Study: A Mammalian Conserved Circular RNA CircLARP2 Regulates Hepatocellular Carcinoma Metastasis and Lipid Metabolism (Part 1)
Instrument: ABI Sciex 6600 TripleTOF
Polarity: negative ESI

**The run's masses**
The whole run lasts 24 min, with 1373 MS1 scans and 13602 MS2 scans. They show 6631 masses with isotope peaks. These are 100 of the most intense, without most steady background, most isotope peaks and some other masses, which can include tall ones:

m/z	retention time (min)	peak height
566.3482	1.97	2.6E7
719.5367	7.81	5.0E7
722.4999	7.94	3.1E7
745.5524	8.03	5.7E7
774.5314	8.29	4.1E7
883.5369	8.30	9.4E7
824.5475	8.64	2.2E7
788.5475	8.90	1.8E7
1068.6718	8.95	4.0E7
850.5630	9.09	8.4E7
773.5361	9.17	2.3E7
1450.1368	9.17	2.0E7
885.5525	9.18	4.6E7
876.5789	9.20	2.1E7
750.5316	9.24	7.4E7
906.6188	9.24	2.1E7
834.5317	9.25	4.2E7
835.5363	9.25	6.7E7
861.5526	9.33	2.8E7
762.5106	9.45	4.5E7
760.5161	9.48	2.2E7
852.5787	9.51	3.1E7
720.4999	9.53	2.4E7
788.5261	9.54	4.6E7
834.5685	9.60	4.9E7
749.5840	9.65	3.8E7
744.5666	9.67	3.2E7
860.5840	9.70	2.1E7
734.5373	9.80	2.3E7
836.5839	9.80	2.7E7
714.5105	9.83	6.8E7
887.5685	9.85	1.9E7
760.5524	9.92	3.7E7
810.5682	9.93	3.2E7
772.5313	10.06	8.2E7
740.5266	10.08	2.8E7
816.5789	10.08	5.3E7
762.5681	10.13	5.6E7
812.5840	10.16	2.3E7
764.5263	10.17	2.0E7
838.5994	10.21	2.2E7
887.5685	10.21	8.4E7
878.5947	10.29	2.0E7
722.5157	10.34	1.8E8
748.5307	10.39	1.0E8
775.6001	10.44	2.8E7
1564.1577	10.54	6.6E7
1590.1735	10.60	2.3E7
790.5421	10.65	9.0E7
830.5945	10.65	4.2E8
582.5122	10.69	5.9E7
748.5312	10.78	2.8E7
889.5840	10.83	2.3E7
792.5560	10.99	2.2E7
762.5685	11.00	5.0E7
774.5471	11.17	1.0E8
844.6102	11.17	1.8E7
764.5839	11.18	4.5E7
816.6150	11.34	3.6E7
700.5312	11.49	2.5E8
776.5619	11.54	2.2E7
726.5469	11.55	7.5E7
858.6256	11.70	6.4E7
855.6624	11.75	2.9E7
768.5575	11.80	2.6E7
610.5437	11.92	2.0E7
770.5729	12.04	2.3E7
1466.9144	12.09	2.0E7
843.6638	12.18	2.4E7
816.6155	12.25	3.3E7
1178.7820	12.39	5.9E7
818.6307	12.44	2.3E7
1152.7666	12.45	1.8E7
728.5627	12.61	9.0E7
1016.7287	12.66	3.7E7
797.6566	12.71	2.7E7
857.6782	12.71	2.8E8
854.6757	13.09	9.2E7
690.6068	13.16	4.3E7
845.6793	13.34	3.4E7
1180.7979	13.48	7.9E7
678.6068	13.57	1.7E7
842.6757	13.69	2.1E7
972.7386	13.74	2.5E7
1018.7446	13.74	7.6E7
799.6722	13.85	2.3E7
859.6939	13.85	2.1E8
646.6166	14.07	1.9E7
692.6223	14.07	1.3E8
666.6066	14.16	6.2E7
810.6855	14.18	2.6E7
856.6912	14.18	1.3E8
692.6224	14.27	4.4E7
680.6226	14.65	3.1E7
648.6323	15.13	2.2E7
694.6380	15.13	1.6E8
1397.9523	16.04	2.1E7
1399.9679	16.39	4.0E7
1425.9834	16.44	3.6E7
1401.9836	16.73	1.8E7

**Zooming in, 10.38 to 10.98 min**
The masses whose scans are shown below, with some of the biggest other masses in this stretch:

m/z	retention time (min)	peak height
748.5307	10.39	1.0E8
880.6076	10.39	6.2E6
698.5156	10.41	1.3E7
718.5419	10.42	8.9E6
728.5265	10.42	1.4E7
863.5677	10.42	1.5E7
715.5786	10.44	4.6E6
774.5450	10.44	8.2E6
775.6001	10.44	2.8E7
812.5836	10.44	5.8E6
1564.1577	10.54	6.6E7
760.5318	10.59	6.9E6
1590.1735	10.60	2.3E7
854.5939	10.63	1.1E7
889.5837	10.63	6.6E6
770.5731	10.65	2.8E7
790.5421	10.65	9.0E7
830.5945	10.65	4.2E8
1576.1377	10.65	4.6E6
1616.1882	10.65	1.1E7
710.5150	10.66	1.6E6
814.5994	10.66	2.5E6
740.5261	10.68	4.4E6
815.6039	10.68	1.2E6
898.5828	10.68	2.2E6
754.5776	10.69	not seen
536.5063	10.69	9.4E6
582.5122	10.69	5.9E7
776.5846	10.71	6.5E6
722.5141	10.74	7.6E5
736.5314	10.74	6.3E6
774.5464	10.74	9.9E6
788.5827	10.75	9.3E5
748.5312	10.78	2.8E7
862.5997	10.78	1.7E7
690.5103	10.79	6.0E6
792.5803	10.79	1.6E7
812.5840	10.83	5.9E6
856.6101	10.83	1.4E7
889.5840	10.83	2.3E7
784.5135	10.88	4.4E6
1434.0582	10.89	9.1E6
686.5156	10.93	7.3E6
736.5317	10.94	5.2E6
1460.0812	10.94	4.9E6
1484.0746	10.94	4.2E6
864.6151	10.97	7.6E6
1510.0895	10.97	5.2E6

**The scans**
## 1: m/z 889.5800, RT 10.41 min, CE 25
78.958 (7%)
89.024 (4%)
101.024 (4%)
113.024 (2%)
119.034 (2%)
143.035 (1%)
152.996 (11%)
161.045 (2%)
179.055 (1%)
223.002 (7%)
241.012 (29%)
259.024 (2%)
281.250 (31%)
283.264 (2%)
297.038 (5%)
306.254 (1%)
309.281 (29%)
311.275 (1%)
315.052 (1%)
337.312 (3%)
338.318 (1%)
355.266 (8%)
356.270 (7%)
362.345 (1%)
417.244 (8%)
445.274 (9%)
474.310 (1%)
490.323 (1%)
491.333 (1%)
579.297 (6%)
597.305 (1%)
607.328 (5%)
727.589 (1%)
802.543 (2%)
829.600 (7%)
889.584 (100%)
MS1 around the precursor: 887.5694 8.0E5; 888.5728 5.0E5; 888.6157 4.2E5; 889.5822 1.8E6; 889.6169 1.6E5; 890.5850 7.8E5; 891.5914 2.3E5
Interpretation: C47H86O13P-; most likely C47H87O13P as [M-H]-. No structure assigned. Confidence 0.98.
Annotated peaks: 119.034 C4H7O4-; 152.996 C3H6O5P-; 161.045 C6H9O5-; 223.002 C6H8O7P-; 241.012 C6H10O8P-; 259.024 C6H12O9P-; 281.250 C18H33O2-; 297.038 C9H14O9P-; 309.281 C20H37O2-; 315.052 C16H11O7-; 337.312 C22H41O2-; 355.266 C24H35O2-; 417.244 C28H33O3-; 445.274 C23H42O6P-; 579.297 C27H48O11P-; 607.328 C29H52O11P-; 889.584 precursor

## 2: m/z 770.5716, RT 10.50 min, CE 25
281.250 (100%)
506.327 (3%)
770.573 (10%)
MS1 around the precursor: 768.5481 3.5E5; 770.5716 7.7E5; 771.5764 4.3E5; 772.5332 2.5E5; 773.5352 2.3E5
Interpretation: C43H81NO8P-; most likely C43H82NO8P as [M-H]-. No structure assigned. Confidence 0.97.
Annotated peaks: 281.250 C18H33O2-; 770.573 precursor
Ranked candidates for C43H82NO8P [M-H]-: PE-NMe2(18:1(11Z)/18:1(9Z)), CCCCCCC=CCCCCCCCCCC(=O)OCC(COP(=O)(O)OCCN(C)C)OC(=O)CCCCCCCC=CCCCCCCCC, p=11%; none of these, p=89%

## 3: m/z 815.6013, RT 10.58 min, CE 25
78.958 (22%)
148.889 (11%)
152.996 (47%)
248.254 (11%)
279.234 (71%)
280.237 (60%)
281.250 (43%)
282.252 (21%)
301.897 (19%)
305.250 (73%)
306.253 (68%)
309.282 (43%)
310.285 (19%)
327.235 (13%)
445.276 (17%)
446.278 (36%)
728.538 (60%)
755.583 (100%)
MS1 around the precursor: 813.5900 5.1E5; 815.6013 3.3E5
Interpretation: Tentative composition C45H85NO9P-. The selected precursor is its M+1 isotope peak.

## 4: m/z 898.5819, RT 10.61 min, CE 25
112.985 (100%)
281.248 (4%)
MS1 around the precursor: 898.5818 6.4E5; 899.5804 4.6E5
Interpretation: The ion is C46H86NNaO12P-. This ion alone may not settle the call.

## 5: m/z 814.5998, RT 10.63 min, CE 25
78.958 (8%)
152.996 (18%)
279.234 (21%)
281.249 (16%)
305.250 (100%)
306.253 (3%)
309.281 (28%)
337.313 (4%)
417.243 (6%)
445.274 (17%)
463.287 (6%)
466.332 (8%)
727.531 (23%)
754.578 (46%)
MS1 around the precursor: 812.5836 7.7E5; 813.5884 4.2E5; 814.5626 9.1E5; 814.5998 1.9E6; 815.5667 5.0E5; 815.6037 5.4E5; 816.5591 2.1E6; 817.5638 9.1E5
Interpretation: A weak lead: PC O-36:3, C44H84NO7P, [M+HCOO]-. Confidence 0.54.
Annotated peaks: 152.996 C3H6O5P-; 279.234 C18H31O2-; 281.249 C18H33O2-; 305.250 C20H33O2-; 309.281 C20H37O2-; 417.243 C21H38O6P-; 445.274 C23H42O6P-; 466.332 C23H49NO6P-; 727.531 C41H76O8P-; 754.578 C43H81NO7P-

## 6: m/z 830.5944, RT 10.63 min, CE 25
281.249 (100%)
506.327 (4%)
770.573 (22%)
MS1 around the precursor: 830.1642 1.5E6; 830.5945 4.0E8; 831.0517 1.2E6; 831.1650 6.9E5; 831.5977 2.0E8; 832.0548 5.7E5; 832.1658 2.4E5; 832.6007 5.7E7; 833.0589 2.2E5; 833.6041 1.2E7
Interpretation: [M+HCOO]- of PC 18:1_18:1, C44H84NO8P (rule-based lipid annotation).
Annotated peaks: 281.249 C18H33O2-; 770.573 C43H81NO8P-

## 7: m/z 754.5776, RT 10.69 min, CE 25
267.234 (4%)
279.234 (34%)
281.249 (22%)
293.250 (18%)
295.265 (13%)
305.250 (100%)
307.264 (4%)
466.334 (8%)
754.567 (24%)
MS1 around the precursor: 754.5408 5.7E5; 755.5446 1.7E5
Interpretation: Tentative composition C43H81NO7P-.
Annotated peaks: 267.234 C17H31O2-; 279.234 C18H31O2-; 281.249 C18H33O2-; 293.250 C19H33O2-; 295.265 C19H35O2-; 305.250 C20H33O2-

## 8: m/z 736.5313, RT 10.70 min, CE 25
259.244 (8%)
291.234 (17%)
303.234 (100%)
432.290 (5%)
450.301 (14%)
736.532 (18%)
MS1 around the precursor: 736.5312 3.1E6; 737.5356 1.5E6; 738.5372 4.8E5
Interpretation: Tentative composition C42H75NO7P-.
Annotated peaks: 259.244 C19H31-; 291.234 C19H31O2-; 303.234 C20H31O2-; 432.290 C22H43NO5P-; 450.301 C22H45NO6P-; 736.532 precursor

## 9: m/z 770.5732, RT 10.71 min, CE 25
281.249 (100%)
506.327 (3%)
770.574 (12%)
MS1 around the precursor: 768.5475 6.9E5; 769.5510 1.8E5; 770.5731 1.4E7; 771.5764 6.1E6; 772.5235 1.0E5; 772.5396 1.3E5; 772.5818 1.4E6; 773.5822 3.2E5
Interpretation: Appears at about the same time as scan 6, which has this ion among its fragments, so it may be a piece broken off in the ion source. Going by this scan only: C43H81NO8P-; most likely C43H82NO8P as [M-H]-. No structure assigned. Confidence 0.97.
Annotated peaks: 281.249 C18H33O2-; 770.574 precursor
Ranked candidates for C43H82NO8P [M-H]-: PE-NMe2(18:1(11Z)/18:1(9Z)), CCCCCCC=CCCCCCCCCCC(=O)OCC(COP(=O)(O)OCCN(C)C)OC(=O)CCCCCCCC=CCCCCCCCC, p=11%; none of these, p=89%

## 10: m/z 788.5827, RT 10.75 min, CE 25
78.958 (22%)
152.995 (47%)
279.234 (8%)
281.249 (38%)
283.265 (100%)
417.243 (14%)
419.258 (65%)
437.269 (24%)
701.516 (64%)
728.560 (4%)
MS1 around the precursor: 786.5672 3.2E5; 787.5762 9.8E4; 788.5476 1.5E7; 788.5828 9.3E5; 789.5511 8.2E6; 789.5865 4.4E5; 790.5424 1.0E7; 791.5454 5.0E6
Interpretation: Tentative composition C43H83NO9P-. Confidence 0.82. The spectrum may be mixed.
Annotated peaks: 152.995 C3H6O5P-; 279.234 C18H31O2-; 281.249 C18H33O2-; 283.265 C18H35O2-; 417.243 C21H38O6P-; 419.258 C21H40O6P-; 437.269 C21H42O7P-; 701.516 C39H74O8P-; 728.560 C41H79NO7P-

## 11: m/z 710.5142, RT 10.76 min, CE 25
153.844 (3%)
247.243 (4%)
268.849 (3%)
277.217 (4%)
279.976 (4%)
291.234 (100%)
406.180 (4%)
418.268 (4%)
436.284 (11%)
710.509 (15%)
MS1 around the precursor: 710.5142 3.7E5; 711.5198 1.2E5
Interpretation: Tentative composition C40H73NO7P-.
Annotated peaks: 291.234 C19H31O2-; 436.284 C21H43NO6P-; 710.509 precursor

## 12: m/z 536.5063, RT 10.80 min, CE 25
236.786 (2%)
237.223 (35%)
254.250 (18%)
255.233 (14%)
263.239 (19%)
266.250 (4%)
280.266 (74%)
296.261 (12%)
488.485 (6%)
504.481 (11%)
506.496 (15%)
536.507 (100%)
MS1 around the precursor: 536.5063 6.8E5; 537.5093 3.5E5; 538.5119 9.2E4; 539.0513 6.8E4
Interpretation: Cer 34:1;O2, C34H67NO3, [M-H]- (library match).
Annotated peaks: 237.223 C16H29O-; 254.250 C16H32NO-; 255.233 C16H31O2-; 263.239 C18H31O-; 280.266 C18H34NO-; 296.261 C18H34NO2-; 488.485 C33H62NO-; 504.481 C33H62NO2-; 506.496 C33H64NO2-; 536.507 precursor

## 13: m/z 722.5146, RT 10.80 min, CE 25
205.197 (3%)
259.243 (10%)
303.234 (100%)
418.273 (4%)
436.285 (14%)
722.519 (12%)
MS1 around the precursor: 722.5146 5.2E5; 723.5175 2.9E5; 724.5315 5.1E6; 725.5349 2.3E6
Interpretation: C41H73NO7P-; most likely C41H74NO7P as [M-H]-. No structure assigned. Confidence 0.98. Likely class: Glycerophospholipids.
Annotated peaks: 259.243 C19H31-; 303.234 C20H31O2-; 418.273 C21H41NO5P-; 436.285 C21H43NO6P-; 722.519 precursor

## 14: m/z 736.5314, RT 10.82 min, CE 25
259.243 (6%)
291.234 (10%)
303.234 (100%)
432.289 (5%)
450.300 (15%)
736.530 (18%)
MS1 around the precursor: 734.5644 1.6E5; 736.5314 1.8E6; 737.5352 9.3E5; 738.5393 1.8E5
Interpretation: Tentative composition C42H75NO7P-.
Annotated peaks: 259.243 C19H31-; 291.234 C19H31O2-; 303.234 C20H31O2-; 432.289 C22H43NO5P-; 450.300 C22H45NO6P-; 736.530 precursor

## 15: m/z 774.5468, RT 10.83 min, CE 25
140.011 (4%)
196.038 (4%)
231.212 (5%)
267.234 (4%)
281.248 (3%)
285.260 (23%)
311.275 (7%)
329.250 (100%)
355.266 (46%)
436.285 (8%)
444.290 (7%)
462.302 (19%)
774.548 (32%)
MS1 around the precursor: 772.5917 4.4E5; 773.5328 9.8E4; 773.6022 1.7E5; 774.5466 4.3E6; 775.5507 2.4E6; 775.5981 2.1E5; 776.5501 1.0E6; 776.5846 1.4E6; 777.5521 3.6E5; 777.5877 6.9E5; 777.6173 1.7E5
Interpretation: C45H77NO7P-; most likely C45H78NO7P as [M-H]-. No structure assigned. Confidence 0.96.
Annotated peaks: 140.011 C2H7NO4P-; 196.038 C5H11NO5P-; 231.212 C17H27-; 285.260 C21H33-; 311.275 C23H35-; 329.250 C22H33O2-; 355.266 C24H35O2-; 436.285 C21H43NO6P-; 444.290 C23H43NO5P-; 462.302 C23H45NO6P-; 774.548 precursor

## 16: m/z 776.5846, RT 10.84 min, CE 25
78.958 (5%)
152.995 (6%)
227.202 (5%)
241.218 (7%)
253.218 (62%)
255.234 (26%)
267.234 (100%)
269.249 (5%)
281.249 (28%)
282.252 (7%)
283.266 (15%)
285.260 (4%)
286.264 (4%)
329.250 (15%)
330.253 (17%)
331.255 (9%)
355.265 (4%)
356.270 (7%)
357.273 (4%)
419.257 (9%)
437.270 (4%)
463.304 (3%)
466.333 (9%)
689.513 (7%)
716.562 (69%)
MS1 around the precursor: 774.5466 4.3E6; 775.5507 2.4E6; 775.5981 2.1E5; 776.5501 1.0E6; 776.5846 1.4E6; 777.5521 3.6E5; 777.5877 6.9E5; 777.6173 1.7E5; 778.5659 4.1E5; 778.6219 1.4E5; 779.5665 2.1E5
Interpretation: A weak lead: PC O-33:1, C41H82NO7P, [M+HCOO]-. Confidence 0.63.
Annotated peaks: 227.202 C14H27O2-; 241.218 C15H29O2-; 253.218 C16H29O2-; 255.234 C16H31O2-; 267.234 C17H31O2-; 269.249 C17H33O2-; 281.249 C18H33O2-; 283.266 C18H35O2-; 285.260 C21H33-; 329.250 C22H33O2-; 419.257 C21H40O6P-; 689.513 C38H74O8P-; 716.562 C40H79NO7P-

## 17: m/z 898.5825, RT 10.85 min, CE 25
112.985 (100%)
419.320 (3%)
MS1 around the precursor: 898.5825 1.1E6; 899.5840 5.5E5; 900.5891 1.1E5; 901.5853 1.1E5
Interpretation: This mass peaks at the same time as that of scan 6, and the two masses fit one molecule, C44H84NO8P, as [M+HCOO]- there and [M+HCOO+HCOONa]- here. That would make the ion C46H86NNaO12P-.

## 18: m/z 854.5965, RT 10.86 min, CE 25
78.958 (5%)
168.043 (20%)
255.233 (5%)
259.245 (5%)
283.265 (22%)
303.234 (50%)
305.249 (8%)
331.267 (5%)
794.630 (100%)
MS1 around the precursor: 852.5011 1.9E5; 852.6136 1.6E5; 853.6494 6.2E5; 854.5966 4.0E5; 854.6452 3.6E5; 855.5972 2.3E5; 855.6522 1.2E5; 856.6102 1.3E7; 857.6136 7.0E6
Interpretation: The ion is C47H85NO10P-. Some main peaks are unassigned, so the spectrum may be mixed.

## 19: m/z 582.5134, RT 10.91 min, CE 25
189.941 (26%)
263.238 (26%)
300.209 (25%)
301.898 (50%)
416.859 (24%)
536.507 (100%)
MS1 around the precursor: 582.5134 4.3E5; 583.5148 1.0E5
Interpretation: Comes out with scan 12, and the two masses fit one molecule, C34H67NO3, as [M-H]- there and [M+HCOO]- here. The ion is then C35H68NO5-.
Annotated peaks: 263.238 C18H31O-; 536.507 C34H66NO3-

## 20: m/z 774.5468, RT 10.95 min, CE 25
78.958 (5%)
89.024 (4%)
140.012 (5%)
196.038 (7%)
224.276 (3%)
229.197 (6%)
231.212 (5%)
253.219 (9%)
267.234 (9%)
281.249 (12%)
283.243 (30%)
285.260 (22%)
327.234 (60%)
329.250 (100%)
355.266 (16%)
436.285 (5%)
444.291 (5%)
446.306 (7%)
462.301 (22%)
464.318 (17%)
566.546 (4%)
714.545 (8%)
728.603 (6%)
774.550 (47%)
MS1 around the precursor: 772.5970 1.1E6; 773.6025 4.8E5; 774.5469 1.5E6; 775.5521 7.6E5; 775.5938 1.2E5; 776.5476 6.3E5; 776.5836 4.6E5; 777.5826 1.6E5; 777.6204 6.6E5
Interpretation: C45H77NO7P-; most likely C45H78NO7P as [M-H]-. No structure assigned. Confidence 0.95.
Annotated peaks: 78.958 O3P-; 140.012 C2H7NO4P-; 196.038 C5H11NO5P-; 229.197 C17H25-; 231.212 C17H27-; 253.219 C16H29O2-; 267.234 C17H31O2-; 281.249 C18H33O2-; 285.260 C21H33-; 327.234 C22H31O2-; 329.250 C22H33O2-; 436.285 C21H43NO6P-; 446.306 C23H45NO5P-; 462.301 C23H45NO6P-; 464.318 C30H42NO3-; 774.550 precursor

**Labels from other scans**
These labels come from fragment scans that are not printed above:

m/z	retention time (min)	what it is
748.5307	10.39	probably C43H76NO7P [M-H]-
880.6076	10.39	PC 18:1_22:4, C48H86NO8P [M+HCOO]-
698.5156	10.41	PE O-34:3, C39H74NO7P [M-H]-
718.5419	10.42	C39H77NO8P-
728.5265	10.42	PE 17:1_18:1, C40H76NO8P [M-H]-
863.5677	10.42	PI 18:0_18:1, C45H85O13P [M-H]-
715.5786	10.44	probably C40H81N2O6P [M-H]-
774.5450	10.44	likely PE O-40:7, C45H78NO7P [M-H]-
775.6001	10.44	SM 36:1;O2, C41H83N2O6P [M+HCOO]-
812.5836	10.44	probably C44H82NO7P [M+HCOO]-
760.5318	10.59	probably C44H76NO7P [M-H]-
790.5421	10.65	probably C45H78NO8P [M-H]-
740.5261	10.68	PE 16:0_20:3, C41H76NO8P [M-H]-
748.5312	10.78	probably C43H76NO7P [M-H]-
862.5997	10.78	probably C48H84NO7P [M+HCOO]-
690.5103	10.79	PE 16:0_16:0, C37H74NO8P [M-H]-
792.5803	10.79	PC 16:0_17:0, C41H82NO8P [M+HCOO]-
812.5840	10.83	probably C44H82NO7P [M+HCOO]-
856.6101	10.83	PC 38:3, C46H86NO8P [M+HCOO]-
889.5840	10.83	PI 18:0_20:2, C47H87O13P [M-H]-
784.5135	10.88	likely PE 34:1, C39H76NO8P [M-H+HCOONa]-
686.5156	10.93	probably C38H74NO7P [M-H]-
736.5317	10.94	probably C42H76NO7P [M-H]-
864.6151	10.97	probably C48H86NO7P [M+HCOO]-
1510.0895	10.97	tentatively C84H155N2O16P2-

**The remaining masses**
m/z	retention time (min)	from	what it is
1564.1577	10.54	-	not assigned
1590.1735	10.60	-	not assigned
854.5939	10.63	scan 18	probably C47H85NO10P- (the spectrum may be mixed)
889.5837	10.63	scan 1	probably C47H87O13P [M-H]-
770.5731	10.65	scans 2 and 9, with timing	C43H81NO8P-, probably an in-source fragment of the molecule that gives 830.5945 (PC 18:1_18:1)
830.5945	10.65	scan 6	PC 18:1_18:1, C44H84NO8P [M+HCOO]-
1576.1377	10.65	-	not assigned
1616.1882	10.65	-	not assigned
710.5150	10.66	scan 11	tentatively C40H73NO7P-
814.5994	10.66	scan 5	tentatively PC O-36:3, C44H84NO7P [M+HCOO]-
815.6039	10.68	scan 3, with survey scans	probably an isotope peak of 814.5994
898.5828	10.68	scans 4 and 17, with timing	probably [M+HCOO+HCOONa]- of the molecule that gives 830.5945 (PC 18:1_18:1)
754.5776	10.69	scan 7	tentatively C43H81NO7P- (not in the survey scan, so doubtful)
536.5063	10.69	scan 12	putatively Cer 34:1;O2, C34H67NO3 [M-H]-
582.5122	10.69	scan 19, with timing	probably [M+HCOO]- of the molecule that gives 536.5063 (putatively Cer 34:1;O2)
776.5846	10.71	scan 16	tentatively PC O-33:1, C41H82NO7P [M+HCOO]-
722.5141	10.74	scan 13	probably C41H74NO7P [M-H]-
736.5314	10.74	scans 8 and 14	tentatively C42H75NO7P-
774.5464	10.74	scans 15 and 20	probably C45H78NO7P [M-H]-
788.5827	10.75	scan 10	tentatively C43H83NO9P- (the spectrum may be mixed)
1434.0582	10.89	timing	probably [2M-H]- of the molecule that gives 784.5135 (likely PE 34:1)
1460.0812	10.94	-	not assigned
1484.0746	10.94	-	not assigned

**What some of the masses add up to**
- At 10.65 min, 3 masses probably come from one molecule, PC 18:1_18:1 (C44H84NO8P): 830.5945 [M+HCOO]-, 898.5828 [M+HCOO+HCOONa]- and 770.5731 fragment.
- At 10.69 min, 2 masses probably come from one molecule, putatively Cer 34:1;O2 (C34H67NO3): 536.5063 [M-H]- and 582.5122 [M+HCOO]-.
- At 10.88 min, 2 masses probably come from one molecule, likely PE 34:1 (C39H76NO8P): 784.5135 [M-H+HCOONa]- and 1434.0582 [2M-H]-.